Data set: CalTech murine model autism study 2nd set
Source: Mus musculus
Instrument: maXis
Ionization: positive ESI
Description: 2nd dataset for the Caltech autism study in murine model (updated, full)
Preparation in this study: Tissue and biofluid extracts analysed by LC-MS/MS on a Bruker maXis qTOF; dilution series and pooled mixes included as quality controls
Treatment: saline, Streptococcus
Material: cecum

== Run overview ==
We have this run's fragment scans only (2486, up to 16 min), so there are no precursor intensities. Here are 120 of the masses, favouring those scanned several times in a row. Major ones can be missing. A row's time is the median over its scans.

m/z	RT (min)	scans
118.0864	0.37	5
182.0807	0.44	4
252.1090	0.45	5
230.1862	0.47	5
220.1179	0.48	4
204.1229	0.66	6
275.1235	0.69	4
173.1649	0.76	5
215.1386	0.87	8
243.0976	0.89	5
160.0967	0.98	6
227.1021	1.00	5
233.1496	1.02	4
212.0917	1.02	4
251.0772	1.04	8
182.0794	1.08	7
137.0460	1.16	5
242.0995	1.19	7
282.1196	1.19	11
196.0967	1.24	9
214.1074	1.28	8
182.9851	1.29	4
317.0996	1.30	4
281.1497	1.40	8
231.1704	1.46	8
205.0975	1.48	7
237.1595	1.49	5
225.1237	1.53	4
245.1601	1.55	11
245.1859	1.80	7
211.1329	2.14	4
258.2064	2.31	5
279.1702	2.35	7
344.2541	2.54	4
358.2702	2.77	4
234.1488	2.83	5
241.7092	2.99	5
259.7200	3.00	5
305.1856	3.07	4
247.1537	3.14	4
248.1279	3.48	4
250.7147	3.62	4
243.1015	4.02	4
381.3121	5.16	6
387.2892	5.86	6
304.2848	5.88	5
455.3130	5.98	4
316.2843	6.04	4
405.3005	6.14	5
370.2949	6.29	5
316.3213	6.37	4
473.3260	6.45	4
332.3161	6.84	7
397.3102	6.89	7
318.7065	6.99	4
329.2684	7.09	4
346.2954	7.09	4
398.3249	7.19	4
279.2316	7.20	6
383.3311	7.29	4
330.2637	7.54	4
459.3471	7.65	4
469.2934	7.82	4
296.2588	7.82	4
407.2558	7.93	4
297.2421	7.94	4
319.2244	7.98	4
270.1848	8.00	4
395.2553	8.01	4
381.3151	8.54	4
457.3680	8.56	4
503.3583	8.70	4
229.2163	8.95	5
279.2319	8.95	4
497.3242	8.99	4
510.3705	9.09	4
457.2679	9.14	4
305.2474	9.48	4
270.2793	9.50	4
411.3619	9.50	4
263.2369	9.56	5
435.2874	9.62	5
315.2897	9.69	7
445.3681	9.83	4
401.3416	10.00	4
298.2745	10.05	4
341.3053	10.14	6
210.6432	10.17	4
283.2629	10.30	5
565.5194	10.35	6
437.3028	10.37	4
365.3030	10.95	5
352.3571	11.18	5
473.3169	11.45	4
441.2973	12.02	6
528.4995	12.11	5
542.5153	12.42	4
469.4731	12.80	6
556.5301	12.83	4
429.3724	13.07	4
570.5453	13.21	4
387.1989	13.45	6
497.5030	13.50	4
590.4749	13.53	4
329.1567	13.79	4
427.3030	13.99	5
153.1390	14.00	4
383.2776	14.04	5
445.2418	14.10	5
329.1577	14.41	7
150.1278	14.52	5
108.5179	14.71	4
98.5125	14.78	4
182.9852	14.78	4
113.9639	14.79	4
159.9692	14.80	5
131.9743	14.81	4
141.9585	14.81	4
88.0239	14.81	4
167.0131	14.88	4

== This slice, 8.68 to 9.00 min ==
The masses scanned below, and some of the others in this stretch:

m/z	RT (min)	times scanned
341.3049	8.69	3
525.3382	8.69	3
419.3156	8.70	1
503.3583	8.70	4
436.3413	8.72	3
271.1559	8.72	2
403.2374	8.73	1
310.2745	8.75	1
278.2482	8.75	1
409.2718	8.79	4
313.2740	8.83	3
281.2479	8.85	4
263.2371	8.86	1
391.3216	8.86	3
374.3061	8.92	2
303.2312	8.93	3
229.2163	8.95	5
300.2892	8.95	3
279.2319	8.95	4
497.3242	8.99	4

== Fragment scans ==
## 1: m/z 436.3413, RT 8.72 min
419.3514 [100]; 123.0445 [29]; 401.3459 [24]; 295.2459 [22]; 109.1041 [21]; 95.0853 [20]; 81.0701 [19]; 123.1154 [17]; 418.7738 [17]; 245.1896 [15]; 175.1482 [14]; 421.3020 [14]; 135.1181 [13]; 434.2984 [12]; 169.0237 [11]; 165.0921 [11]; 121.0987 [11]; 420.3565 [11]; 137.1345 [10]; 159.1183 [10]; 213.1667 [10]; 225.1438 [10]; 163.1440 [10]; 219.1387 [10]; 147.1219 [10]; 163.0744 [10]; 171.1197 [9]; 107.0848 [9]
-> Best ion formula, uncertain: C26H46NO4+. Some main peaks are unassigned, so the spectrum may be mixed.

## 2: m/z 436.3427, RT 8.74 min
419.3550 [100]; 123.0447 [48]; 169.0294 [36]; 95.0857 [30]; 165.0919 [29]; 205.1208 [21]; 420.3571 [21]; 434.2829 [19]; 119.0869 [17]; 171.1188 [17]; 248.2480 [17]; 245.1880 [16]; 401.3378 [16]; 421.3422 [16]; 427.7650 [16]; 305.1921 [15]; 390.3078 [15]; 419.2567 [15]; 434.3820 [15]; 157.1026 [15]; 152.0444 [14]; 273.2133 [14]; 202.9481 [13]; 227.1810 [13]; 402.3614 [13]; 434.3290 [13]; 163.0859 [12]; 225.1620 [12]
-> Best ion formula, uncertain: C26H46NO4+. Some main peaks are unassigned, so the spectrum may be mixed.

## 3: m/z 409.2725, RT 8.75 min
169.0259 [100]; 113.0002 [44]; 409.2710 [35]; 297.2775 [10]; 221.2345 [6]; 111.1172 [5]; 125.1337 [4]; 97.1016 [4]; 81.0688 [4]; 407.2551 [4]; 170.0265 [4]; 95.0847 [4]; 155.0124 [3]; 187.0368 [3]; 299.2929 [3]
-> Best ion formula, uncertain: C20H42O6P+. Confidence 0.58.
Assigned peaks: 409.2710 = C20H42O6P+ (precursor); 297.2775 = C19H37O2+; 169.0259 = C4H10O5P+; 125.1337 = C9H17+; 113.0002 = CH6O4P+; 111.1172 = C8H15+; 97.1016 = C7H13+; 81.0688 = C6H9+
Structure candidates for C20H41O6P [M+H]+, most likely first: 0.16 CCCCCCCCCCCCCCCC1OCC(COP(=O)(O)OC)O1 (in silico); 0.84 something else

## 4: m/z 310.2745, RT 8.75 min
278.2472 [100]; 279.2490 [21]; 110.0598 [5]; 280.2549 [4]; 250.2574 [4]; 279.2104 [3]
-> Precursor loses CH4O to 278.2472. Candidate ion formulas, none certain: C19H36NO2+, score 0.77. Under C19H36NO2+: fragment formulas: 278.2472 C18H32NO+, 110.0598 C6H8NO+. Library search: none.

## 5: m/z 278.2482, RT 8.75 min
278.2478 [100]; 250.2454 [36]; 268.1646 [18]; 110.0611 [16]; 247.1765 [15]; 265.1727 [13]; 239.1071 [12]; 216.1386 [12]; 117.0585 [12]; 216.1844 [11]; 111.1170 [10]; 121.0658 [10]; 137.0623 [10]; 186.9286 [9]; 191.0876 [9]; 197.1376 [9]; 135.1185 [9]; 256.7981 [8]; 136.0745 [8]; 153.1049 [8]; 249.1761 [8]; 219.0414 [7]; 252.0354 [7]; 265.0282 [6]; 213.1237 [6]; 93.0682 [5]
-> Best ion formula, uncertain: C18H32NO+.

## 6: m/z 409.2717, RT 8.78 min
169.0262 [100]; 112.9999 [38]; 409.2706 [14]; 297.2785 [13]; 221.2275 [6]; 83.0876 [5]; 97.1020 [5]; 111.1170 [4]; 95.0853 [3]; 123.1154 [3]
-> Best ion formula, uncertain: C20H42O6P+. Confidence 0.58.
Assigned peaks: 409.2706 = C20H42O6P+ (precursor); 297.2785 = C19H37O2+; 221.2275 = C16H29+; 169.0262 = C4H10O5P+; 112.9999 = CH6O4P+; 97.1020 = C7H13+
Structure candidates for C20H41O6P [M+H]+, most likely first: 0.16 CCCCCCCCCCCCCCCC1OCC(COP(=O)(O)OC)O1 (in silico); 0.84 something else

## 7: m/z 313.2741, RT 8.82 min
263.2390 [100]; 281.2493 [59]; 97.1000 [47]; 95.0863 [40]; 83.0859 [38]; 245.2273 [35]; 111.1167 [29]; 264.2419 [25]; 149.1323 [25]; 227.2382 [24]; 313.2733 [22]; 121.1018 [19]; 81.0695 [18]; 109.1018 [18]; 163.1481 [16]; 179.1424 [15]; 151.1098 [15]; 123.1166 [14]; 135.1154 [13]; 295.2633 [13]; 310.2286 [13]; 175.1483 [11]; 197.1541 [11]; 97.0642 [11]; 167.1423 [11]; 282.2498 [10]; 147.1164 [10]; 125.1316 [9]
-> The ion is C19H37O3+. Confidence 1.00.
Assigned peaks: 313.2733 = C19H37O3+ (precursor); 295.2633 = C19H35O2+; 281.2493 = C18H33O2+; 263.2390 = C18H31O+; 245.2273 = C18H29+; 227.2382 = C15H31O+; 197.1541 = C12H21O2+; 167.1423 = C11H19O+; 163.1481 = C12H19+; 149.1323 = C11H17+; 147.1164 = C11H15+; 125.1316 = C9H17+; 123.1166 = C9H15+; 121.1018 = C9H13+; 111.1167 = C8H15+; 109.1018 = C8H13+; 97.0642 = C6H9O+; 95.0863 = C7H11+; 83.0859 = C6H11+; 81.0695 = C6H9+

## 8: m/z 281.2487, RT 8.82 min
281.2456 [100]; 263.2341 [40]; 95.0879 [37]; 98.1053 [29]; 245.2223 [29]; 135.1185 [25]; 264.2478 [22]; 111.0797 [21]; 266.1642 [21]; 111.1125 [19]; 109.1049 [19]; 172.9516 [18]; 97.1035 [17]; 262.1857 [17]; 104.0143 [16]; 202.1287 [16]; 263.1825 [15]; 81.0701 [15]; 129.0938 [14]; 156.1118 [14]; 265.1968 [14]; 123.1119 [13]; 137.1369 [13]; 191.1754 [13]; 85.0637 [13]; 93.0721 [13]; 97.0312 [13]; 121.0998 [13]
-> Best ion formula, uncertain: C18H33O2+. Some main peaks are unassigned, so the spectrum may be mixed.

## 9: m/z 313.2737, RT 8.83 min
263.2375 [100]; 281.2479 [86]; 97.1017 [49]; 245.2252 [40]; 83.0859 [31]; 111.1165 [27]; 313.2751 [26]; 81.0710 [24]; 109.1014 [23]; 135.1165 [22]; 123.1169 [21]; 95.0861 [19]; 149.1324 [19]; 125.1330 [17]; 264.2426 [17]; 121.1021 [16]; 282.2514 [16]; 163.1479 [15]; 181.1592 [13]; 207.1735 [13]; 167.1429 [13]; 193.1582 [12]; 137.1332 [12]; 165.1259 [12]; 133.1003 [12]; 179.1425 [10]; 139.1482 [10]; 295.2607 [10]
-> The ion is C19H37O3+. Confidence 1.00.
Assigned peaks: 313.2751 = C19H37O3+ (precursor); 281.2479 = C18H33O2+; 263.2375 = C18H31O+; 245.2252 = C18H29+; 181.1592 = C12H21O+; 167.1429 = C11H19O+; 163.1479 = C12H19+; 149.1324 = C11H17+; 139.1482 = C10H19+; 137.1332 = C10H17+; 135.1165 = C10H15+; 133.1003 = C10H13+; 125.1330 = C9H17+; 123.1169 = C9H15+; 121.1021 = C9H13+; 111.1165 = C8H15+; 109.1014 = C8H13+; 97.1017 = C7H13+; 95.0861 = C7H11+; 83.0859 = C6H11+; 81.0710 = C6H9+

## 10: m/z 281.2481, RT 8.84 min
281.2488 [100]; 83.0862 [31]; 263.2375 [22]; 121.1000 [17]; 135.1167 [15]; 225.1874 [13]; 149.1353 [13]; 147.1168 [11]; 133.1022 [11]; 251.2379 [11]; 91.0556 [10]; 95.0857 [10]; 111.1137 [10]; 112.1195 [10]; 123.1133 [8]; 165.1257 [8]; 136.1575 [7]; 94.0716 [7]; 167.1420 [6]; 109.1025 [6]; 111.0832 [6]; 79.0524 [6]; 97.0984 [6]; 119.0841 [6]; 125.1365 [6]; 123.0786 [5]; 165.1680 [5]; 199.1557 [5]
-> The ion is C18H33O2+.

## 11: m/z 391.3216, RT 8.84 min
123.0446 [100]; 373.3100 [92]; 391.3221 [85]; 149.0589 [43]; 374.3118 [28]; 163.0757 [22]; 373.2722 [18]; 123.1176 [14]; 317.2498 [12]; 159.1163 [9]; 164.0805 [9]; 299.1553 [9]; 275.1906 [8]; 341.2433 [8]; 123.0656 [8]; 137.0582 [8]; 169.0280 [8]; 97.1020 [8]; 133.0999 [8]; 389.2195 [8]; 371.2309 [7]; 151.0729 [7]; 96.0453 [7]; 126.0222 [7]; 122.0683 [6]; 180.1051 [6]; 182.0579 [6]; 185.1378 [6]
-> The ion is C25H43O3+. Confidence 0.94.
Assigned peaks: 391.3221 = C25H43O3+ (precursor); 373.3100 = C25H41O2+; 317.2498 = C21H33O2+; 163.0757 = C10H11O2+; 159.1163 = C12H15+; 149.0589 = C9H9O2+; 123.1176 = C9H15+; 123.0446 = C7H7O2+; 97.1020 = C7H13+

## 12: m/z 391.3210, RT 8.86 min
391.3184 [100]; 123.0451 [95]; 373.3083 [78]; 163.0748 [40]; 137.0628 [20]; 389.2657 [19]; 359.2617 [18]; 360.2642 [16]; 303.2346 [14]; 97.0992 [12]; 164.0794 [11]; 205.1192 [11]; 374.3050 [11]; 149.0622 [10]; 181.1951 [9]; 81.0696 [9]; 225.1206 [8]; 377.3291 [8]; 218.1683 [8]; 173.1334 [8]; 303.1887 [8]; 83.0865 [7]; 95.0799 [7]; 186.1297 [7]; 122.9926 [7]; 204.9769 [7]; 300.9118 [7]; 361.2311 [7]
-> The ion is C25H43O3+. Confidence 0.94.
Assigned peaks: 391.3184 = C25H43O3+ (precursor); 373.3083 = C25H41O2+; 303.2346 = C20H31O2+; 181.1951 = C13H25+; 173.1334 = C13H17+; 163.0748 = C10H11O2+; 123.0451 = C7H7O2+; 83.0865 = C6H11+; 81.0696 = C6H9+

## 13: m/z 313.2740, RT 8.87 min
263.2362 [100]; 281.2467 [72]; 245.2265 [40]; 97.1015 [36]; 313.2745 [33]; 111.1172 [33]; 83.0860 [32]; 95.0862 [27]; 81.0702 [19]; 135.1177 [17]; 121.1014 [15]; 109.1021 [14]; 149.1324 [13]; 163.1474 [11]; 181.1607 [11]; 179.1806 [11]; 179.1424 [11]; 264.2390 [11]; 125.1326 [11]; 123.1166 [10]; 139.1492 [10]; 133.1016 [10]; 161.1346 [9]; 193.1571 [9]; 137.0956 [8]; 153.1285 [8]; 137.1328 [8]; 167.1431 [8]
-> The ion is C19H37O3+. Confidence 1.00.
Assigned peaks: 313.2745 = C19H37O3+ (precursor); 281.2467 = C18H33O2+; 263.2362 = C18H31O+; 245.2265 = C18H29+; 179.1806 = C13H23+; 167.1431 = C11H19O+; 163.1474 = C12H19+; 153.1285 = C10H17O+; 149.1324 = C11H17+; 139.1492 = C10H19+; 137.1328 = C10H17+; 137.0956 = C9H13O+; 135.1177 = C10H15+; 133.1016 = C10H13+; 125.1326 = C9H17+; 123.1166 = C9H15+; 121.1014 = C9H13+; 111.1172 = C8H15+; 109.1021 = C8H13+; 97.1015 = C7H13+; 95.0862 = C7H11+; 83.0860 = C6H11+; 81.0702 = C6H9+

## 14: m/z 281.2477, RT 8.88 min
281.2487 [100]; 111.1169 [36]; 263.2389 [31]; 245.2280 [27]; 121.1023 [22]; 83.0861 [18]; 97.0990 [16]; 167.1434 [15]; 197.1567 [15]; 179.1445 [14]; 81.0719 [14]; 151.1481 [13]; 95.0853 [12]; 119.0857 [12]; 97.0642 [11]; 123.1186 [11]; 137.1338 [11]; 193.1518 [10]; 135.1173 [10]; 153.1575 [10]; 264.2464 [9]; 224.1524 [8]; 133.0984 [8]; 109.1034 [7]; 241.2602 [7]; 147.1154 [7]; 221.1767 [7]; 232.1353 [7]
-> The ion is C18H33O2+. Confidence 1.00.
Assigned peaks: 281.2487 = C18H33O2+ (precursor); 263.2389 = C18H31O+; 245.2280 = C18H29+; 179.1445 = C12H19O+; 167.1434 = C11H19O+; 151.1481 = C11H19+; 137.1338 = C10H17+; 135.1173 = C10H15+; 121.1023 = C9H13+; 119.0857 = C9H11+; 111.1169 = C8H15+; 97.0642 = C6H9O+; 95.0853 = C7H11+; 83.0861 = C6H11+

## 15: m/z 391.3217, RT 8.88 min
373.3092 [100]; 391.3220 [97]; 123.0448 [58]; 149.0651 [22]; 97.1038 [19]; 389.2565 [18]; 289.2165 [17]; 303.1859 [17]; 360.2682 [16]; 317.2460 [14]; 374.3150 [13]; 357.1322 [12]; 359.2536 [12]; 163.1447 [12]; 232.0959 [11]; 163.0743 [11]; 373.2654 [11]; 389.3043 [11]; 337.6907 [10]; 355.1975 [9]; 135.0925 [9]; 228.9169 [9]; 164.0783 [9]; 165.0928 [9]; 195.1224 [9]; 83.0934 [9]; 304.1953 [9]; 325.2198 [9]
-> Best ion formula, uncertain: C25H43O3+.

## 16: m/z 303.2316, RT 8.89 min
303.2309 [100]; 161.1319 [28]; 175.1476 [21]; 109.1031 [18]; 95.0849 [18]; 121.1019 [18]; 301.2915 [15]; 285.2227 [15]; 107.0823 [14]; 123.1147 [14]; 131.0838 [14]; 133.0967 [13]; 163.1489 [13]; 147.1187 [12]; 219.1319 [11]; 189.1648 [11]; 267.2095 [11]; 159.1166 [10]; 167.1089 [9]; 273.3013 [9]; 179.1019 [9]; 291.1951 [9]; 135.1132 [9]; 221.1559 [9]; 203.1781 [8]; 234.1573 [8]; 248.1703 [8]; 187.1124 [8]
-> The ion is C20H31O2+.

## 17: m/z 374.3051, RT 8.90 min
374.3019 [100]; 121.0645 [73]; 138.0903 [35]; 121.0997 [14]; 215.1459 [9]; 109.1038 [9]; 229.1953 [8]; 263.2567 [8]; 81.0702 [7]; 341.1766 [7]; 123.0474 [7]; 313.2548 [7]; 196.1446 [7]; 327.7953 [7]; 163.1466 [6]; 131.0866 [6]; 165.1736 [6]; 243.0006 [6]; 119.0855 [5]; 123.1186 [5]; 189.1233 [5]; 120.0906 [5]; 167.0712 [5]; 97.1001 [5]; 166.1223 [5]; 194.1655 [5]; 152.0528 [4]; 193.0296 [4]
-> Candidate ion formulas, none certain: C24H40NO2+, score 0.73. Under C24H40NO2+: fragment formulas: 313.2548 C22H33O+, 229.1953 C17H25+, 166.1223 C10H16NO+, 138.0903 C8H12NO+, 131.0866 C10H11+, 121.0645 C8H9O+, 119.0855 C9H11+, 97.1001 C7H13+, 81.0702 C6H9+. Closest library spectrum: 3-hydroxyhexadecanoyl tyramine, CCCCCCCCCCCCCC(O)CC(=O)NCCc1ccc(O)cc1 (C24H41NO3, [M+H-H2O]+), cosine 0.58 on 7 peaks; too weak to name it.

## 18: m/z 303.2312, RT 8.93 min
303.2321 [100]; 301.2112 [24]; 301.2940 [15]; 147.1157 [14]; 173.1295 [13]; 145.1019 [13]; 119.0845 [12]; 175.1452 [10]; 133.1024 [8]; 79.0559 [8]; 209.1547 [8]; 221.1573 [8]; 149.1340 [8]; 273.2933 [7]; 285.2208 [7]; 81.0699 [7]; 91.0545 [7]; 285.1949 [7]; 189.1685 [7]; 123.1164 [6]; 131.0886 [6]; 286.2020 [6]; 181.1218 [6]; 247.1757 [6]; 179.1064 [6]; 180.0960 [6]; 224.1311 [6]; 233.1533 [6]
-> The ion is C20H31O2+.

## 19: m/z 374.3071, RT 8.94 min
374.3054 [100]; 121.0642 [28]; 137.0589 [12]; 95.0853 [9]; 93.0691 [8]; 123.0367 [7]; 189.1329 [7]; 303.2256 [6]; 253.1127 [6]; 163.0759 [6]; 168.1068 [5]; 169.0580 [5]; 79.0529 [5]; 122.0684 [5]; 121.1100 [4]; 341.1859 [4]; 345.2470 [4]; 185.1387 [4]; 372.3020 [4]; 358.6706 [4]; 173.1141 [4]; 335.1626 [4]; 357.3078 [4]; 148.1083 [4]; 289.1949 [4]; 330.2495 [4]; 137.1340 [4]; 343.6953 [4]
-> The ion is C24H40NO2+. A better scan would help confirm this.

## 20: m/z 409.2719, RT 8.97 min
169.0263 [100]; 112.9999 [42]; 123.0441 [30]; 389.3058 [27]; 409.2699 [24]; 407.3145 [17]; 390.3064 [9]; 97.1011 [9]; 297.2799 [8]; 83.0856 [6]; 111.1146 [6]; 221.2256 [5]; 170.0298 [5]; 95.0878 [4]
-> Likely formula C20H41O6P ([M+H]+, ion C20H42O6P+). A better scan would help confirm this. Confidence 0.80.
Assigned peaks: 409.2699 = C20H42O6P+ (precursor); 297.2799 = C19H37O2+; 221.2256 = C16H29+; 169.0263 = C4H10O5P+; 123.0441 = C7H7O2+; 112.9999 = CH6O4P+; 97.1011 = C7H13+; 83.0856 = C6H11+
Structure candidates for C20H41O6P [M+H]+, most likely first: 0.14 CCCCCCCCCCCCCCCC1OCC(COP(=O)(O)OC)O1 (in silico); 0.86 something else

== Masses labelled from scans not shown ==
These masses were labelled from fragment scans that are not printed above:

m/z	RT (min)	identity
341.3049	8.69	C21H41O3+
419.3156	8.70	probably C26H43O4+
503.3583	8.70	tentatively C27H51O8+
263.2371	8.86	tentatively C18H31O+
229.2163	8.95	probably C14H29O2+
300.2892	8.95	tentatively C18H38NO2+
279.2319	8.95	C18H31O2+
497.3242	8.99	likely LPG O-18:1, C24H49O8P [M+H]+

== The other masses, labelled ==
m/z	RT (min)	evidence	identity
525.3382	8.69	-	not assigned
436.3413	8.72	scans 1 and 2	tentatively C26H46NO4+ (the spectrum may be mixed)
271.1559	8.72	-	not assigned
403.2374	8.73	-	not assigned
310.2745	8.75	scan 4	not assigned
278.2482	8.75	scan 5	tentatively C18H32NO+
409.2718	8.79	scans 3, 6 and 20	probably C20H41O6P [M+H]+
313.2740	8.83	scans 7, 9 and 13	C19H37O3+
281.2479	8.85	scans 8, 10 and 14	tentatively C18H33O2+ (the spectrum may be mixed)
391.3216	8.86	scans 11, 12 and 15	C25H43O3+
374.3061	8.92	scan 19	probably C24H40NO2+
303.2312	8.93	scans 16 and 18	probably C20H31O2+